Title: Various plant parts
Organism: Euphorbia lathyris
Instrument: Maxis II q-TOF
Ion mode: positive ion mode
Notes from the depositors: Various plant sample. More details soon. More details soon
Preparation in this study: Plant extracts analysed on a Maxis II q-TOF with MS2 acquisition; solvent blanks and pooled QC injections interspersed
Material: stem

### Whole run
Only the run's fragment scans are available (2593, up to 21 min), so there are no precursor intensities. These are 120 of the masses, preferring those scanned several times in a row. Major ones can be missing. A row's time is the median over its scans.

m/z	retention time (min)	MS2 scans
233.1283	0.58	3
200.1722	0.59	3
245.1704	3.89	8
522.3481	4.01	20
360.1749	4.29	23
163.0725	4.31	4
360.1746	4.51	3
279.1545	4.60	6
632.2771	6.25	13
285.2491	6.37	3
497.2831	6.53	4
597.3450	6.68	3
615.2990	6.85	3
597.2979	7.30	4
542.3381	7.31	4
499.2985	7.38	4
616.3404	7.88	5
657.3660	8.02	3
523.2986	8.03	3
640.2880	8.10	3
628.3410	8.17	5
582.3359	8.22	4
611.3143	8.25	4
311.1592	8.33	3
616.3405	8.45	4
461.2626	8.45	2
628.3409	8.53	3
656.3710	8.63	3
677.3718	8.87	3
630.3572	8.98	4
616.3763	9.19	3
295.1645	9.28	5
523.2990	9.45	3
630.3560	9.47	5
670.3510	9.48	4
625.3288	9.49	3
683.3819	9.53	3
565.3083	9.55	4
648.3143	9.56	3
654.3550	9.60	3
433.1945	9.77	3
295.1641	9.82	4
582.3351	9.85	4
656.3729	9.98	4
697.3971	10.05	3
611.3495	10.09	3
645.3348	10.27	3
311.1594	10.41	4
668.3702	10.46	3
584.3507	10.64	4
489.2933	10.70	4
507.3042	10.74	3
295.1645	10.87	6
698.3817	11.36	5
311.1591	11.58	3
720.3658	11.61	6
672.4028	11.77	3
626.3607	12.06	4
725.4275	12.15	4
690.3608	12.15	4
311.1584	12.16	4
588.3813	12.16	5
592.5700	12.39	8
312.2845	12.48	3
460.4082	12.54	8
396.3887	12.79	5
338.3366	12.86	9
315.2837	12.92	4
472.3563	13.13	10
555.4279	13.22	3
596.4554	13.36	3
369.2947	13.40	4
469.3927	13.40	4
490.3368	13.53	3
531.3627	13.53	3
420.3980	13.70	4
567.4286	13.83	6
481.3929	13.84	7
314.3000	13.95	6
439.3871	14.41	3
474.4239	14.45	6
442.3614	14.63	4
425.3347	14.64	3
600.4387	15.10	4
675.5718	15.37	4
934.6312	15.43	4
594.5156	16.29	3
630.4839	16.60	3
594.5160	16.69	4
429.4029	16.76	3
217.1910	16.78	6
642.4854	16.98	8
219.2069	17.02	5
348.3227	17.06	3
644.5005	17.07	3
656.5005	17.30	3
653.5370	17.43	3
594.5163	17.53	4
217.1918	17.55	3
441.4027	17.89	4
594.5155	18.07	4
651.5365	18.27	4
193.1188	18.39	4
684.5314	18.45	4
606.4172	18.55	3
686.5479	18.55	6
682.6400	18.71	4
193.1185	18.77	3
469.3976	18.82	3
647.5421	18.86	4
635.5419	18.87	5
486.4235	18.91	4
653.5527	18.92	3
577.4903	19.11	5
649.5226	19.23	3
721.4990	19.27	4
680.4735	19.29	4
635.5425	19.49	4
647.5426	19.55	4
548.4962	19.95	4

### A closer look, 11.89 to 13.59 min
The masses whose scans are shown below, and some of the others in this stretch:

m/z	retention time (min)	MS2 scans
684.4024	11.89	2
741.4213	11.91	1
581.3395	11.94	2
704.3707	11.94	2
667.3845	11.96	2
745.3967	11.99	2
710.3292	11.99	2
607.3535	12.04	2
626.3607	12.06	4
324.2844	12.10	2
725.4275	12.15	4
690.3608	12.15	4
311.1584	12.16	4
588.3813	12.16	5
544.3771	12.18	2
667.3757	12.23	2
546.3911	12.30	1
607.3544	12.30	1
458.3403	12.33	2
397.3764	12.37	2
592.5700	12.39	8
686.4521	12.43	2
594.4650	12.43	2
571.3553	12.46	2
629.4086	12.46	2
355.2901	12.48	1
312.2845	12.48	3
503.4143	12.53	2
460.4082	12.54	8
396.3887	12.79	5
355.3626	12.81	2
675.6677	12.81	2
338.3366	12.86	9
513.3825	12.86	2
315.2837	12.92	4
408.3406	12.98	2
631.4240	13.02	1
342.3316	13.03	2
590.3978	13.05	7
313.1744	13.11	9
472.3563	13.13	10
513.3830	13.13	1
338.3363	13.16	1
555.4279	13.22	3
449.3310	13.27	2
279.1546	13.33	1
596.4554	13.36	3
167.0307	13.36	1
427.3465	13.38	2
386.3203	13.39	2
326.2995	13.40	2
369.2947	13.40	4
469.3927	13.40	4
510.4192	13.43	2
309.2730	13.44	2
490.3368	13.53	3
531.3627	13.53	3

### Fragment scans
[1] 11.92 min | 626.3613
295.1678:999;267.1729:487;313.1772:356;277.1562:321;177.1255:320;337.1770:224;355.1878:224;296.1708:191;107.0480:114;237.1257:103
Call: Ion C36H52NO8+, likely [M+NH4]+ of C36H48O8; structure open. A better scan would help confirm this. Estimated probability 0.81.
Peaks:
  107.0480 = C7H7O+
  177.1255 = C12H17O+
  237.1257 = C17H17O+
  267.1729 = C19H23O+
  277.1562 = C20H21O+
  295.1678 = C20H23O2+
  313.1772 = C20H25O3+
  337.1770 = C22H25O3+
  355.1878 = C22H27O4+

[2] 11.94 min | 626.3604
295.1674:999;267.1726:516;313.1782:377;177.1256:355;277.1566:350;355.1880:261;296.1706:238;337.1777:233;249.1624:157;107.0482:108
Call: Ion C36H52NO8+, likely [M+NH4]+ of C36H48O8; structure open. Estimated probability 0.86.
Peaks:
  107.0482 = C7H7O+
  177.1256 = C12H17O+
  249.1624 = C19H21+
  267.1726 = C19H23O+
  277.1566 = C20H21O+
  295.1674 = C20H23O2+
  313.1782 = C20H25O3+
  337.1777 = C22H25O3+
  355.1880 = C22H27O4+

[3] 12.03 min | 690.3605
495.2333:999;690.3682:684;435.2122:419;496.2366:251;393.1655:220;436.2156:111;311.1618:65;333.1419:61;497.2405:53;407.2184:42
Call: Ion formula probably C38H53NNaO9+. Another ion of the same compound would help confirm this. Estimated probability 0.78.

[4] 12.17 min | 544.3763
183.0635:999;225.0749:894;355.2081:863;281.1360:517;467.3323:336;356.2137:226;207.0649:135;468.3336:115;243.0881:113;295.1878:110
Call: Ion formula probably C29H54NO8+. Estimated probability 0.57.
Peaks:
  183.0635 = C9H11O4+
  207.0649 = C11H11O4+
  225.0749 = C11H13O5+
  281.1360 = C15H21O5+
  295.1878 = C17H27O4+
  355.2081 = C19H31O6+ (C10H23NO2 lost)
  467.3323 = C27H47O6+ (C2H7NO2 lost)

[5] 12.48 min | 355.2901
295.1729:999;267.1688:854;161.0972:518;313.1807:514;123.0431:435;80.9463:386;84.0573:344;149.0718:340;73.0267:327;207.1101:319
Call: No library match. Formula: undetermined. Fragments with one fitting formula: 73.0267 C3H5O2+.

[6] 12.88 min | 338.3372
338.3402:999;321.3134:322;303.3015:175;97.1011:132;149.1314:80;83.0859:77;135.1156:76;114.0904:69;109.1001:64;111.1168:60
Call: Ion C22H44NO+, likely [M+H]+ of C22H43NO; structure open. Estimated probability 0.98. Likely class: Fatty Acyls.
Peaks:
  83.0859 = C6H11+
  97.1011 = C7H13+
  109.1001 = C8H13+
  111.1168 = C8H15+
  114.0904 = C6H12NO+
  135.1156 = C10H15+
  149.1314 = C11H17+
  303.3015 = C22H39+ (H2O + NH3 lost)
  321.3134 = C22H41O+ (NH3 lost)
  338.3402 = C22H44NO+ (precursor)

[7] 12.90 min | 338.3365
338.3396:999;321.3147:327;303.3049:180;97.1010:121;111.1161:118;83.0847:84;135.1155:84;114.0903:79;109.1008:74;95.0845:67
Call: Tentatively the lipid FA 22:1 amide (C22H43NO, [M+H]+). Estimated probability 0.60.
Peaks:
  83.0847 = C6H11+
  95.0845 = C7H11+
  97.1010 = C7H13+
  109.1008 = C8H13+
  111.1161 = C8H15+
  114.0903 = C6H12NO+
  135.1155 = C10H15+
  303.3049 = C22H39+ (H2O + NH3 lost)
  321.3147 = C22H41O+ (NH3 lost)
  338.3396 = C22H44NO+ (precursor)

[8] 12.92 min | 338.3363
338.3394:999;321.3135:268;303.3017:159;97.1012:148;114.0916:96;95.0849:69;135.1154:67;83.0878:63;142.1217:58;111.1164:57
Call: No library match. Formula: undetermined. Fragments with one fitting formula: 111.1164 C8H15+, 97.1012 C7H13+.

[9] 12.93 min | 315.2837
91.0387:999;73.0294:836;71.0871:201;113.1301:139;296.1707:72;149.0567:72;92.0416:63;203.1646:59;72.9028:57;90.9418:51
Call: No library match. Formula: undetermined. Fragments with one fitting formula: 73.0294 C3H5O2+, 71.0871 C5H11+.

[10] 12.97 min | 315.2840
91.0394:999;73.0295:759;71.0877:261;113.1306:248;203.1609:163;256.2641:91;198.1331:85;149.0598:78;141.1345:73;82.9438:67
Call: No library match. Formula: undetermined. Fragments with one fitting formula: 113.1306 C8H17+, 73.0295 C3H5O2+.

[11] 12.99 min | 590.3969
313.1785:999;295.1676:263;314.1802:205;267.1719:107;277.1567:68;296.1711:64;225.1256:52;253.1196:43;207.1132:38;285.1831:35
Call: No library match. Formula candidates: C34H57NO5P+, score 0.09.

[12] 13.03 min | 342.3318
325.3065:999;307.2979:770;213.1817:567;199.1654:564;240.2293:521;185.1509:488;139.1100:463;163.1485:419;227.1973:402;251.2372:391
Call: Composition C21H44NO2+; not identified further. Estimated probability 0.99.
Peaks:
  139.1100 = C9H15O+
  163.1485 = C12H19+
  240.2293 = C15H30NO+ (C6H14O lost)
  307.2979 = C21H39O+ (H2O + NH3 lost)
  325.3065 = C21H41O2+ (NH3 lost)

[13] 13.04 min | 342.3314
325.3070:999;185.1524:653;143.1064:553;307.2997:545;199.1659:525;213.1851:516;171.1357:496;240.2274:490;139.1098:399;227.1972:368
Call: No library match. Formula: undetermined. Losses from the precursor: NH3 to 325.3070.

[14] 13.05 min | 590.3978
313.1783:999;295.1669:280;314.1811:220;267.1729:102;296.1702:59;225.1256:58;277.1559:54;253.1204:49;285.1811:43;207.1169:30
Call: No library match. Formula candidates: C34H57NO5P+, score 0.09.

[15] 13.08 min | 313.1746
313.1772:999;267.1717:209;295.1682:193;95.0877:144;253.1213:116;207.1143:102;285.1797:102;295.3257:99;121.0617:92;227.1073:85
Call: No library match. Formula: undetermined. Losses from the precursor: CO to 285.1797.

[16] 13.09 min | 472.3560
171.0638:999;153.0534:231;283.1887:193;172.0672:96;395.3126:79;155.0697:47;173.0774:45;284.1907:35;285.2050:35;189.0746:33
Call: Ion formula probably C26H50NO6+. Estimated probability 0.69.
Peaks:
  153.0534 = C8H9O3+
  155.0697 = C8H11O3+
  171.0638 = C8H11O4+
  283.1887 = C16H27O4+ (C10H23NO2 lost)
  395.3126 = C24H43O4+ (C2H7NO2 lost)

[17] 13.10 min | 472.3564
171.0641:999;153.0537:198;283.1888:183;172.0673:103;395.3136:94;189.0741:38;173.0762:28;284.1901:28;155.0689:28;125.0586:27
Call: Ion formula probably C26H50NO6+. Estimated probability 0.69.
Peaks:
  153.0537 = C8H9O3+
  171.0641 = C8H11O4+
  283.1888 = C16H27O4+ (C10H23NO2 lost)
  395.3136 = C24H43O4+ (C2H7NO2 lost)

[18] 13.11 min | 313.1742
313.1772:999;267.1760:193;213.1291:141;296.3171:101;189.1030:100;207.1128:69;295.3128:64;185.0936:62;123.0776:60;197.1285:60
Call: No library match. Formula: undetermined.

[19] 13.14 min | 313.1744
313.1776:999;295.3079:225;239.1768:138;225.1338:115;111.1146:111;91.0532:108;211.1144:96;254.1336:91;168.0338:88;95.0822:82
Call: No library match. Formula: undetermined.

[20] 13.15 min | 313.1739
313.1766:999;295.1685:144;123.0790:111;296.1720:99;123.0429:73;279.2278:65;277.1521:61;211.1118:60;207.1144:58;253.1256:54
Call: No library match. Formula: undetermined. Losses from the precursor: 2 H2O to 277.1521.

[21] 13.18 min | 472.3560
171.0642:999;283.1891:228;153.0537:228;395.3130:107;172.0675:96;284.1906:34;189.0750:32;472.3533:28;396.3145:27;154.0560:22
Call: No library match. Formula candidates: C25H50N3O3S+, score 0.13.

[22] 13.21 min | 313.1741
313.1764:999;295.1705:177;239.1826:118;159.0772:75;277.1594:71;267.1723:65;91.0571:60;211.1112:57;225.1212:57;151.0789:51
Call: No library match. Formula: undetermined.

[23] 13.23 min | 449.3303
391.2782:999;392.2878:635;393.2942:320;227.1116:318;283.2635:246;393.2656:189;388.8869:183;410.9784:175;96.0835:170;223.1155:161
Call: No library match. Formula: undetermined. Losses from the precursor: C4H8 to 393.2656.

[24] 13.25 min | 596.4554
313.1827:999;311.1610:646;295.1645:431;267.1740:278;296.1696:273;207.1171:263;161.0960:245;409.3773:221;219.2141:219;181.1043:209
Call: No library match. Formula: undetermined.

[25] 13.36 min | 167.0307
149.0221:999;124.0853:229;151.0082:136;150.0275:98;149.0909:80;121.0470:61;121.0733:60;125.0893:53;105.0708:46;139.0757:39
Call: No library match. Formula candidates: C6H8NaO4+, score 0.15.

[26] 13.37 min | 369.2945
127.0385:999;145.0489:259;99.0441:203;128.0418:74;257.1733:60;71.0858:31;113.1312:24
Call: Ion C22H41O4+, likely [M+H]+ of C22H40O4; structure open. Estimated probability 0.74.
Peaks:
  99.0441 = C5H7O2+
  127.0385 = C6H7O3+
  145.0489 = C6H9O4+
  257.1733 = C14H25O4+ (C8H16 lost)

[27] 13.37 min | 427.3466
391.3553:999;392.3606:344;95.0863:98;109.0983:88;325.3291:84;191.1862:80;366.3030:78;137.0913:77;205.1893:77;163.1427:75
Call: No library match. Formula: undetermined. Fragments with one fitting formula: 95.0863 C7H11+.

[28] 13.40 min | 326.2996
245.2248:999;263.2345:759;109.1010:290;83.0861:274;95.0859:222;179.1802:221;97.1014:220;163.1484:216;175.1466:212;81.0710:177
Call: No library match. Formula: undetermined. Fragments with one fitting formula: 97.1014 C7H13+, 95.0859 C7H11+, 83.0861 C6H11+, 81.0710 C6H9+.

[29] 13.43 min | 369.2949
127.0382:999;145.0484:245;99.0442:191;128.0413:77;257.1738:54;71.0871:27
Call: Ion C22H41O4+, likely [M+H]+ of C22H40O4; structure open. Estimated probability 0.74.
Peaks:
  99.0442 = C5H7O2+
  127.0382 = C6H7O3+
  145.0484 = C6H9O4+
  257.1738 = C14H25O4+ (C8H16 lost)

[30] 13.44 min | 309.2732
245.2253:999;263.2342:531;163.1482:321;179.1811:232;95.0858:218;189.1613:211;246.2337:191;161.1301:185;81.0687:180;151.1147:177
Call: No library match. Formula: undetermined.

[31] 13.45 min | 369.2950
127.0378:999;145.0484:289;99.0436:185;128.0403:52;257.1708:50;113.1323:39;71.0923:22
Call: Ion C22H41O4+, likely [M+H]+ of C22H40O4; structure open. Estimated probability 0.97. Likely class: Fatty Acyls.
Peaks:
  99.0436 = C5H7O2+
  127.0378 = C6H7O3+
  145.0484 = C6H9O4+

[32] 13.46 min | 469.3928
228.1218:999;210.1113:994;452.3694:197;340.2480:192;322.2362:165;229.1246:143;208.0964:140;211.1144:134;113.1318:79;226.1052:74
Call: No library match. Formula: undetermined. Losses from the precursor: NH3 to 452.3694. Fragments with one fitting formula: 113.1318 C8H17+.

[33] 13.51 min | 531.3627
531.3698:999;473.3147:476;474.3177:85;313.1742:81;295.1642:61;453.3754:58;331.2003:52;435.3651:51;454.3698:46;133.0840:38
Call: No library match. Formula candidates: C27H51N2O8+, score 0.18.

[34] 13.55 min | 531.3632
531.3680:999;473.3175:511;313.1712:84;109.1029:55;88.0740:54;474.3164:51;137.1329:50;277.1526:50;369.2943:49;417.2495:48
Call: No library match. Formula: undetermined. Fragments with one fitting formula: 137.1329 C10H17+, 88.0740 C4H10NO+.

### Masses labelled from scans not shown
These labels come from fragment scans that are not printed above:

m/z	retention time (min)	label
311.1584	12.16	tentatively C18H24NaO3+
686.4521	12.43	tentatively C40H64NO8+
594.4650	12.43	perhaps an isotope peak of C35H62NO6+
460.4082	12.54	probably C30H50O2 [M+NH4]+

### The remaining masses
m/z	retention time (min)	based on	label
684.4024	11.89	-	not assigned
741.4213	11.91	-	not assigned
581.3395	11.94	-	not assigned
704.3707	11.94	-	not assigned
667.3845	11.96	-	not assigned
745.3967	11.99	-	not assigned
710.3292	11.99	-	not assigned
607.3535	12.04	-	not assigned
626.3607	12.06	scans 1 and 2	probably C36H48O8 [M+NH4]+
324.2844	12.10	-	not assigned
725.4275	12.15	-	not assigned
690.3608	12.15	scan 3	tentatively C38H53NNaO9+
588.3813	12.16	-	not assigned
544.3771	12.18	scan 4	tentatively C29H54NO8+
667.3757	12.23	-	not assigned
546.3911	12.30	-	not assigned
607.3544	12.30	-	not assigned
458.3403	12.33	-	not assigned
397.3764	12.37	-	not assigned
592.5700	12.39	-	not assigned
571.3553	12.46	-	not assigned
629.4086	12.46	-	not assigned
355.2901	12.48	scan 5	not assigned
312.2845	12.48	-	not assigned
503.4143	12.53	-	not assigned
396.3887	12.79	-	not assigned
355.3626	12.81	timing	probably [M+NH4]+ of the molecule that gives 338.3366 (tentatively FA 22:1 amide), usually a lab contaminant
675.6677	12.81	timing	probably [2M+H]+ of the molecule that gives 338.3366 (tentatively FA 22:1 amide), usually a lab contaminant
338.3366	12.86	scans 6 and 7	tentatively FA 22:1 amide, C22H43NO [M+H]+, usually a lab contaminant
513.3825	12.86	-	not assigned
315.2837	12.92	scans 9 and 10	not assigned
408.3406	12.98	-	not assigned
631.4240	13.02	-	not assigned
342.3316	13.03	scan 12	C21H44NO2+
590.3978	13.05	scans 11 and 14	not assigned
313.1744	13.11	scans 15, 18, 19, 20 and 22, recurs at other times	not assigned (perhaps background, or a peak's tail)
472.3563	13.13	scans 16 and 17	tentatively C26H50NO6+
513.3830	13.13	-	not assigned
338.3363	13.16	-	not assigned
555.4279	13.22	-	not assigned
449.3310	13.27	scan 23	not assigned
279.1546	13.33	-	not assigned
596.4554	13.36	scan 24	not assigned
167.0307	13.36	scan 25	not assigned
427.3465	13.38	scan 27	not assigned
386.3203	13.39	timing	probably [M+NH4]+ of the molecule that gives 369.2947 (C22H40O4)
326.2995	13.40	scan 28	not assigned
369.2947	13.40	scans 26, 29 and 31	probably C22H40O4 [M+H]+
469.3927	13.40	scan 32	not assigned
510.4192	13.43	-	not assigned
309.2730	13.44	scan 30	not assigned
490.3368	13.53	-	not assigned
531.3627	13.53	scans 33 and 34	not assigned

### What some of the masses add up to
- At 12.86 min, 3 masses probably come from one molecule, tentatively FA 22:1 amide (C22H43NO), usually a lab contaminant: 338.3366 [M+H]+, 355.3626 [M+NH4]+ and 675.6677 [2M+H]+.
- At 13.40 min, 2 masses probably come from one molecule, C22H40O4: 369.2947 [M+H]+ and 386.3203 [M+NH4]+.